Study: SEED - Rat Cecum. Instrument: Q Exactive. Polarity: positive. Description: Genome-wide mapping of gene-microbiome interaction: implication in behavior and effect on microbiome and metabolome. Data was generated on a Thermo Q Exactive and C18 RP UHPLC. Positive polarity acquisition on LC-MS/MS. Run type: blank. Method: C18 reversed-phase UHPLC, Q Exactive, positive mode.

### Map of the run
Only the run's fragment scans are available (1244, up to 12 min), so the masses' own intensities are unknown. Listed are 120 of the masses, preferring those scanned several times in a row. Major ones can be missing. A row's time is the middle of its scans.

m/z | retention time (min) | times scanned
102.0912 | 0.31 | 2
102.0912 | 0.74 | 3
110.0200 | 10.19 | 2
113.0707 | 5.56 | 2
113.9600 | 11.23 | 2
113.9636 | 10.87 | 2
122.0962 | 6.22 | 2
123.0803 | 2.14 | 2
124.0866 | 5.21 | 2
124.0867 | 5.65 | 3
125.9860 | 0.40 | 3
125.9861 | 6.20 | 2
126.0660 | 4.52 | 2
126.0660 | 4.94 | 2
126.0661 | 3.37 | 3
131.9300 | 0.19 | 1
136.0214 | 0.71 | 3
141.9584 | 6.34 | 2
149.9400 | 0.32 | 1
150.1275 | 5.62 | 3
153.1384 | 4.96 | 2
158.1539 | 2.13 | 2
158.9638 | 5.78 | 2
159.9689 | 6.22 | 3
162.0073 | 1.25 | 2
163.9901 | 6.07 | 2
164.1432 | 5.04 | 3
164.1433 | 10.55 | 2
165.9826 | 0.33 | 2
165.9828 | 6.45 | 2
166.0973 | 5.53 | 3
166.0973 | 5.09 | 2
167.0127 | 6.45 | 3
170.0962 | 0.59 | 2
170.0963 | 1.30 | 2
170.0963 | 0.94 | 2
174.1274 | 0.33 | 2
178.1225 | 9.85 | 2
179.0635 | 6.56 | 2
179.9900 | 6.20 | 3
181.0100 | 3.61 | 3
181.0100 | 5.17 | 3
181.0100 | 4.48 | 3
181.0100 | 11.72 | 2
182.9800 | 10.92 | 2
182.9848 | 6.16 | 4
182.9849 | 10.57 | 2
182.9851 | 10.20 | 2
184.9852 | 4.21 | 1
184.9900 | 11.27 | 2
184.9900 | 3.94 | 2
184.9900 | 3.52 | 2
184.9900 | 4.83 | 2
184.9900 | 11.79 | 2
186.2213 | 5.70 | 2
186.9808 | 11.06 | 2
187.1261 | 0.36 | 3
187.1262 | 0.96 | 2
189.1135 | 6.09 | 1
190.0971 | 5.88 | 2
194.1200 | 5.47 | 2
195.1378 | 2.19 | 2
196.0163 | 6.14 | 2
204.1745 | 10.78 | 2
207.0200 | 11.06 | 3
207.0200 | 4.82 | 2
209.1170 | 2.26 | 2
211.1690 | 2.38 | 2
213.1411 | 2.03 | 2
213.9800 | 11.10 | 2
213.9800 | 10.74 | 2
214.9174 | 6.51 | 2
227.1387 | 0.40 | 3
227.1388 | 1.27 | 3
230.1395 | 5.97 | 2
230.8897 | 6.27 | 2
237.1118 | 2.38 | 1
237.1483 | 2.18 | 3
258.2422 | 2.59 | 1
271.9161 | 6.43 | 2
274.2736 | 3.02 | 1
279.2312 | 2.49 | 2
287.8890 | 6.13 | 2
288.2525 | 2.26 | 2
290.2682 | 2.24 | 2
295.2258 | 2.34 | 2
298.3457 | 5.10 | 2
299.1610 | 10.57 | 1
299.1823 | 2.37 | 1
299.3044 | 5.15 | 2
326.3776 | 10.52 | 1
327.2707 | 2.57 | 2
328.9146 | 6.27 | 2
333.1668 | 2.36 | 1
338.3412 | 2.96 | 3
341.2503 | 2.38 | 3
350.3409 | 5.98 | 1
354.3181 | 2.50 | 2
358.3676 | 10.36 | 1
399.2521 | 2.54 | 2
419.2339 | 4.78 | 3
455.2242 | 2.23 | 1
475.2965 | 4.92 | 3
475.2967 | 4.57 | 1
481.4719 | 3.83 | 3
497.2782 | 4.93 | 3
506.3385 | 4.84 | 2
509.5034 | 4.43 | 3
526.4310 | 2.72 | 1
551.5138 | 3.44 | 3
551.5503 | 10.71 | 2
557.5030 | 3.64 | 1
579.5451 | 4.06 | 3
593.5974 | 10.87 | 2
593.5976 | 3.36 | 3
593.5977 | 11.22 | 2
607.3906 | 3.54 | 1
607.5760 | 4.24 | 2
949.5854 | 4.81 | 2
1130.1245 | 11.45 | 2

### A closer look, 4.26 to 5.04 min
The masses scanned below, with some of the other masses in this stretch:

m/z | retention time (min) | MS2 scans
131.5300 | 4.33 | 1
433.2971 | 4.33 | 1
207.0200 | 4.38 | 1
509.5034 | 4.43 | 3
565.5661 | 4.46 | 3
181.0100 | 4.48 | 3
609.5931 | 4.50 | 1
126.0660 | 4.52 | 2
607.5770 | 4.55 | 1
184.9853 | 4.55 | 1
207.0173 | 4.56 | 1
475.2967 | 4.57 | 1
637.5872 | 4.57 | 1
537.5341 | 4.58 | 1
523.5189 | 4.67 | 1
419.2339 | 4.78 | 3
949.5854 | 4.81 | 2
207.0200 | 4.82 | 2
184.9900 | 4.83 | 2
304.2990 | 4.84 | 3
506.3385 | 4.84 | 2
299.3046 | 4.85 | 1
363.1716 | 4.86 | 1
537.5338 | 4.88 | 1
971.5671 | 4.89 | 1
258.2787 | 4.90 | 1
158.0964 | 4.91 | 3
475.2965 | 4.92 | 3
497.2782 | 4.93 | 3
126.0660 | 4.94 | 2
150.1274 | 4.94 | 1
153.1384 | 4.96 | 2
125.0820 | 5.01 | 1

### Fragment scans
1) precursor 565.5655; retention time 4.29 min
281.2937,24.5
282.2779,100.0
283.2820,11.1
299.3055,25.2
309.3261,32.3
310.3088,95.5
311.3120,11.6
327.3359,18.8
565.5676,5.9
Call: C36H73N2O2+; most likely C36H72N2O2 as [M+H]+. No structure assigned. Class: Fatty Acyls.
Candidates for C36H72N2O2 [M+H]+, with the chance of each:
N-[2-(hexadecanoylamino)ethyl]octadecanamide, CCCCCCCCCCCCCCCCCC(=O)NCCNC(=O)CCCCCCCCCCCCCCC 56%
something else 44%
Annotated peaks:
m/z 565.5676 precursor
m/z 327.3359 C20H43N2O+
m/z 309.3261 C20H41N2+
m/z 299.3055 C18H39N2O+
m/z 282.2779 C18H36NO+
m/z 281.2937 C18H37N2+

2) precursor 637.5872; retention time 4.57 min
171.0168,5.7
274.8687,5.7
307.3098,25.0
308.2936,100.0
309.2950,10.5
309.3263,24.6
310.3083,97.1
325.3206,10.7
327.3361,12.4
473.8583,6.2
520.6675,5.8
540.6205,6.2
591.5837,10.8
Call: Tentative composition C39H77N2O4+.
Annotated peaks:
m/z 591.5837 C38H75N2O2+
m/z 327.3361 C20H43N2O+
m/z 325.3206 C20H41N2O+
m/z 309.3263 C20H41N2+
m/z 308.2936 C20H38NO+
m/z 307.3098 C20H39N2+

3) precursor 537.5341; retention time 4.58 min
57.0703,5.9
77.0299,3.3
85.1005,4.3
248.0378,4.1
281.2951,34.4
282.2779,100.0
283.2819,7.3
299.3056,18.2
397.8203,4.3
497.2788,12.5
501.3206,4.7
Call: C34H69N2O2+; most likely C34H68N2O2 as [M+H]+. No structure assigned. Class: Fatty Acyls.
Candidates for C34H68N2O2 [M+H]+, with the chance of each:
N-[2-(hexadecanoylamino)ethyl]hexadecanamide, CCCCCCCCCCCCCCCC(=O)NCCNC(=O)CCCCCCCCCCCCCCC 56%
something else 44%
Annotated peaks:
m/z 299.3056 C18H39N2O+
m/z 282.2779 C18H36NO+
m/z 281.2951 C18H37N2+
m/z 85.1005 C6H13+
m/z 57.0703 C4H9+

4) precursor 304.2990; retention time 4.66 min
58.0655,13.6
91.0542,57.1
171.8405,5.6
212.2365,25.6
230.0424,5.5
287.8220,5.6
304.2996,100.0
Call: Tentatively Benzododecinium, CCCCCCCCCCCC[N+](C)(C)Cc1ccccc1 or a related isomer (C21H38N, [M]+). Class: Benzene and substituted derivatives.
Annotated peaks:
m/z 304.2996 precursor
m/z 212.2365 C14H30N+
m/z 91.0542 C7H7+
m/z 58.0655 C3H8N+

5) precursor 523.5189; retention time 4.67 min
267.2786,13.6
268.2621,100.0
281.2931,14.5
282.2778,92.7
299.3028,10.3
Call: C33H67N2O2+; most likely C33H66N2O2 as [M+H]+. No structure assigned. Class: Fatty Acyls.
Candidates for C33H66N2O2 [M+H]+, with the chance of each:
N-[(hexadecanoylamino)methyl]hexadecanamide, CCCCCCCCCCCCCCCC(=O)NCNC(=O)CCCCCCCCCCCCCCC 11%
CCCCCCCCCCCCCCCC(=O)NCCNC(=O)CCCCCCCCCCCCCC (in silico) 7%
N-[3-(pentadecanoylamino)propyl]pentadecanamide, CCCCCCCCCCCCCCC(=O)NCCCNC(=O)CCCCCCCCCCCCCC 4%
something else 78%
Annotated peaks:
m/z 282.2778 C18H36NO+
m/z 268.2621 C17H34NO+
m/z 267.2786 C17H35N2+

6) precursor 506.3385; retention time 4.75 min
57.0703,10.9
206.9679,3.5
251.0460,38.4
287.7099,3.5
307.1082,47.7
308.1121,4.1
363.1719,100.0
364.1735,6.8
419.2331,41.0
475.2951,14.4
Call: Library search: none. Tentative formulas, best first: C29H49NO4P+ 0.76. Top candidate: [M+H]+ of C29H48NO4P. Under C29H49NO4P+: assigned ions: 475.2951 C28H44O4P+, 419.2331 C24H36O4P+, 363.1719 C20H28O4P+, 307.1082 C16H20O4P+, 251.0460 C12H12O4P+, 57.0703 C4H9+.

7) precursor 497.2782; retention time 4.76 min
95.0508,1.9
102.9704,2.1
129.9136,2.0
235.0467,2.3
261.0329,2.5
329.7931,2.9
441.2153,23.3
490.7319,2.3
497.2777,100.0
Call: [M+Na]+ of C28H43O4P; best candidate, uncertain: bis(2,4-ditert-butylphenyl) hydrogen phosphate, CC(C)(C)c1ccc(OP(=O)(O)Oc2ccc(C(C)(C)C)cc2C(C)(C)C)c(C(C)(C)C)c1. Class: Organic phosphoric acids and derivatives. Another ion of the same compound would help confirm this.
Annotated peaks:
m/z 497.2777 precursor
m/z 441.2153 C24H35NaO4P+

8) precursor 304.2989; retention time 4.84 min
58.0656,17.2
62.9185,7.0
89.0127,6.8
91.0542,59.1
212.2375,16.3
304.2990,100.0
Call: Tentatively Benzododecinium, CCCCCCCCCCCC[N+](C)(C)Cc1ccccc1 or a related isomer (C21H38N, [M]+).
Annotated peaks:
m/z 304.2990 precursor
m/z 212.2375 C14H30N+
m/z 91.0542 C7H7+
m/z 58.0656 C3H8N+

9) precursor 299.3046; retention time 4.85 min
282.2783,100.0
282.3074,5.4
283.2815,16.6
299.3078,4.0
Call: Likely N-(4-aminobutyl)tetradecanamide, CCCCCCCCCCCCCC(=O)NCCCCN or a close isomer (C18H38N2O, [M+H]+).
Candidates for C18H38N2O [M+H]+, with the chance of each:
N-(4-aminobutyl)tetradecanamide, CCCCCCCCCCCCCC(=O)NCCCCN 30%
N-(2-aminoethyl)hexadecanamide, CCCCCCCCCCCCCCCC(=O)NCCN 6%
something else 64%
Annotated peaks:
m/z 299.3078 precursor
m/z 282.2783 C18H36NO+

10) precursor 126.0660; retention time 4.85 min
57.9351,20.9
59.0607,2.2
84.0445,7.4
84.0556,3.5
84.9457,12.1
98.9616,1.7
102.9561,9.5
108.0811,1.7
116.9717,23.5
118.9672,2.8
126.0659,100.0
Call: Tentative composition C5H8N3O+.

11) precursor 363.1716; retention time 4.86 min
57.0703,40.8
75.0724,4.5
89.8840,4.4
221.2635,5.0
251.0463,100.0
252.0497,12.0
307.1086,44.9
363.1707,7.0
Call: C20H28O4P+; most likely C20H27O4P as [M+H]+. No structure assigned. Class: Organic phosphoric acids and derivatives.
Candidates for C20H27O4P [M+H]+, with the chance of each:
bis(4-tert-butylphenyl) hydrogen phosphate, CC(C)(C)c1ccc(OP(=O)(O)Oc2ccc(C(C)(C)C)cc2)cc1 46%
bis(2-tert-butylphenyl) hydrogen phosphate, CC(C)(C)c1ccccc1OP(=O)(O)Oc1ccccc1C(C)(C)C 5%
something else 49%
Annotated peaks:
m/z 363.1707 precursor
m/z 307.1086 C16H20O4P+
m/z 251.0463 C12H12O4P+
m/z 57.0703 C4H9+

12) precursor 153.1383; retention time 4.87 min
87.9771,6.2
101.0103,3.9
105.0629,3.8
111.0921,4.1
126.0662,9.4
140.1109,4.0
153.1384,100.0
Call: Composition C9H17N2+; not identified further. Another ion of the same compound would help confirm this.

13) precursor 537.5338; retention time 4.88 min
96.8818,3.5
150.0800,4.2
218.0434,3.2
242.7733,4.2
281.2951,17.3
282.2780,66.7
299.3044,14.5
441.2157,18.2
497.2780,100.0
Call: Composition C34H69N2O2+; not identified further. This scan alone may not settle the call. Some main peaks are unassigned, so the spectrum may be mixed.

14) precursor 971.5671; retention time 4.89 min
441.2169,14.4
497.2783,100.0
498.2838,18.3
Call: Elutes with scan 7, and the two masses fit one molecule, C28H43O4P, as [M+Na]+ there and [2M+Na]+ here. The ion is then C56H86NaO8P2+.

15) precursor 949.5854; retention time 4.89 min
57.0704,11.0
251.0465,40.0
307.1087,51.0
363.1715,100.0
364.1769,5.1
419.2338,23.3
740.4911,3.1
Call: Tentative composition C56H87O8P2+.
Annotated peaks:
m/z 419.2338 C24H36O4P+
m/z 363.1715 C20H28O4P+
m/z 307.1087 C16H20O4P+
m/z 251.0465 C12H12O4P+
m/z 57.0704 C4H9+

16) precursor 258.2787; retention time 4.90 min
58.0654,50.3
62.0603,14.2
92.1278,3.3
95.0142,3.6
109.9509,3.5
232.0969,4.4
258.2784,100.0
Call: Composition C16H36NO+; not identified further.
Annotated peaks:
m/z 258.2784 precursor
m/z 62.0603 C2H8NO+
m/z 58.0654 C3H8N+

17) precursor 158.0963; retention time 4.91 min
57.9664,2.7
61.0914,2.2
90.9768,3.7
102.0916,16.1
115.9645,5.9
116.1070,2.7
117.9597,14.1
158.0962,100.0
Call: Reads as inorganic or metal-containing ion. This scan alone may not settle the call.

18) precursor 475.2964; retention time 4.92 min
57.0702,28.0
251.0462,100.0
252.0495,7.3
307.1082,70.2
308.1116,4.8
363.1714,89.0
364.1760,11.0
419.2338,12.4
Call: Comes out with scan 7, and together they fit one molecule, C28H43O4P, as [M+Na]+ there and [M+H]+ here. That would make the ion C28H44O4P+.
Annotated peaks:
m/z 419.2338 C24H36O4P+
m/z 363.1714 C20H28O4P+
m/z 307.1082 C16H20O4P+
m/z 251.0462 C12H12O4P+
m/z 57.0702 C4H9+

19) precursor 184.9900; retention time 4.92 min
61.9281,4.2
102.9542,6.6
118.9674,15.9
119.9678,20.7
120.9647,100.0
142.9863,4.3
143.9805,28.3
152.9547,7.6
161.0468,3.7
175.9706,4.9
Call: Reads as inorganic or metal-containing ion.

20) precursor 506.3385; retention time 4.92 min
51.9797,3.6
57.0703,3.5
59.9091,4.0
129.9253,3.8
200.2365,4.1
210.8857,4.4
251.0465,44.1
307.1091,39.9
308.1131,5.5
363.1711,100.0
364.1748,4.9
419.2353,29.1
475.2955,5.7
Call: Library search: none. Tentative formulas, best first: C29H49NO4P+ 0.79. Top candidate: [M+H]+ of C29H48NO4P. Under C29H49NO4P+: assigned ions: 475.2955 C28H44O4P+, 419.2353 C24H36O4P+, 363.1711 C20H28O4P+, 307.1091 C16H20O4P+, 251.0465 C12H12O4P+, 200.2365 C13H30N+.

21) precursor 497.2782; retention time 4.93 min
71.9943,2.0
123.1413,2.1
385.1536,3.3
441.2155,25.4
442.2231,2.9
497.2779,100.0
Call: C28H43NaO4P+; most likely C28H43O4P as [M+Na]+. No structure assigned. Class: Organic phosphoric acids and derivatives. Another ion of the same compound would help confirm this.
Annotated peaks:
m/z 497.2779 precursor
m/z 442.2231 C24H36NaO4P+•
m/z 441.2155 C24H35NaO4P+
m/z 385.1536 C20H27NaO4P+

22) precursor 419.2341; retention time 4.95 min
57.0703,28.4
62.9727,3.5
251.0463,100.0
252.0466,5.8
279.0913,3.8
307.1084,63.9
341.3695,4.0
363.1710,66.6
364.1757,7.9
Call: Tentatively CC(C)(C)c1ccc(OP(=O)(O)Oc2ccccc2C(C)(C)C)c(C(C)(C)C)c1 or a related isomer (C24H35O4P, [M+H]+). Class: Organic phosphoric acids and derivatives.
Candidates for C24H35O4P [M+H]+, with the chance of each:
CC(C)(C)c1ccc(OP(=O)(O)Oc2ccccc2C(C)(C)C)c(C(C)(C)C)c1 22%
CC(C)(C)c1ccc(OP(=O)(O)Oc2ccc(C(C)(C)C)cc2C(C)(C)C)cc1 (in silico) 5%
something else 73%
Annotated peaks:
m/z 363.1710 C20H28O4P+
m/z 307.1084 C16H20O4P+
m/z 251.0463 C12H12O4P+
m/z 57.0703 C4H9+

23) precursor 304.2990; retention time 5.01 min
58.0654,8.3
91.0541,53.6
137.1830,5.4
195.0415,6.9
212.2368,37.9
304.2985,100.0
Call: Tentatively Benzododecinium, CCCCCCCCCCCC[N+](C)(C)Cc1ccccc1 or a related isomer (C21H38N, [M]+).
Annotated peaks:
m/z 304.2985 precursor
m/z 212.2368 C14H30N+
m/z 91.0541 C7H7+
m/z 58.0654 C3H8N+

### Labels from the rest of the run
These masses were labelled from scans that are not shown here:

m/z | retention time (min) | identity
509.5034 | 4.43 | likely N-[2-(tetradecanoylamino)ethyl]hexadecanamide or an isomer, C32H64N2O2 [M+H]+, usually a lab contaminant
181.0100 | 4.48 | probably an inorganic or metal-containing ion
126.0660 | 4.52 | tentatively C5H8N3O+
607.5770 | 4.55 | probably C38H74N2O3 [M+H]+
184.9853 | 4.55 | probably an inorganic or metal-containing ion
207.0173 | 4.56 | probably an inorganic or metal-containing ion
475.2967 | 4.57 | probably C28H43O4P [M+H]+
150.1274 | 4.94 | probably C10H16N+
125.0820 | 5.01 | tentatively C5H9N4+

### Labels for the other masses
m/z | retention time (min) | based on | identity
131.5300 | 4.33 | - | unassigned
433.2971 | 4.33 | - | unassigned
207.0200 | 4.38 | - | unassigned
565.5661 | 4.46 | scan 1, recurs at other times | probably C36H72N2O2 [M+H]+ (perhaps background, or a peak's tail)
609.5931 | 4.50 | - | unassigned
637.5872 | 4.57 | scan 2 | tentatively C39H77N2O4+
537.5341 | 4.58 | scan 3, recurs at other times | probably C34H68N2O2 [M+H]+ (perhaps background, or a peak's tail)
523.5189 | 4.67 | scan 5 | probably C33H66N2O2 [M+H]+
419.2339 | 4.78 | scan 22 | tentatively CC(C)(C)c1ccc(OP(=O)(O)Oc2ccccc2C(C)(C)C)c(C(C)(C)C)c1 or an isomer, C24H35O4P [M+H]+, usually a lab contaminant
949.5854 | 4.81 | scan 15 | tentatively C56H87O8P2+
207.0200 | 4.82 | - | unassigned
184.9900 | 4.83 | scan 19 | probably an inorganic or metal-containing ion
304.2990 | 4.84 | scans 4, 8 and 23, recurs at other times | tentatively Benzododecinium or an isomer, C21H38N [M]+, usually a lab contaminant (perhaps background, or a peak's tail)
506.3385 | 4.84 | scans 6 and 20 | unassigned
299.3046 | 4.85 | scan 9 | likely N-(4-aminobutyl)tetradecanamide or an isomer, C18H38N2O [M+H]+
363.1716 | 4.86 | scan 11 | probably C20H27O4P [M+H]+
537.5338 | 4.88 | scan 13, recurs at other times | probably C34H69N2O2+ (the spectrum may be mixed) (perhaps background, or a peak's tail)
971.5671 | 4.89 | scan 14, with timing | probably [2M+Na]+ of the molecule that gives 497.2782 (C28H43O4P), usually a lab contaminant
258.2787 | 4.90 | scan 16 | C16H36NO+
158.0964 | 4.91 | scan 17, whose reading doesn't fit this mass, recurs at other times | unassigned (perhaps background, or a peak's tail)
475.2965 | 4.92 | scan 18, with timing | probably [M+H]+ of the molecule that gives 497.2782 (C28H43O4P), usually a lab contaminant
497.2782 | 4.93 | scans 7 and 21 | tentatively bis(2,4-ditert-butylphenyl) hydrogen phosphate, C28H43O4P [M+Na]+, usually a lab contaminant
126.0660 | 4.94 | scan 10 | tentatively C5H8N3O+
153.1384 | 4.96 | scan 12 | probably C9H17N2+

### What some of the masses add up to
- At 4.93 min, 3 masses probably come from one molecule, tentatively bis(2,4-ditert-butylphenyl) hydrogen phosphate (C28H43O4P), usually a lab contaminant: 497.2782 [M+Na]+, 475.2965 [M+H]+ and 971.5671 [2M+Na]+.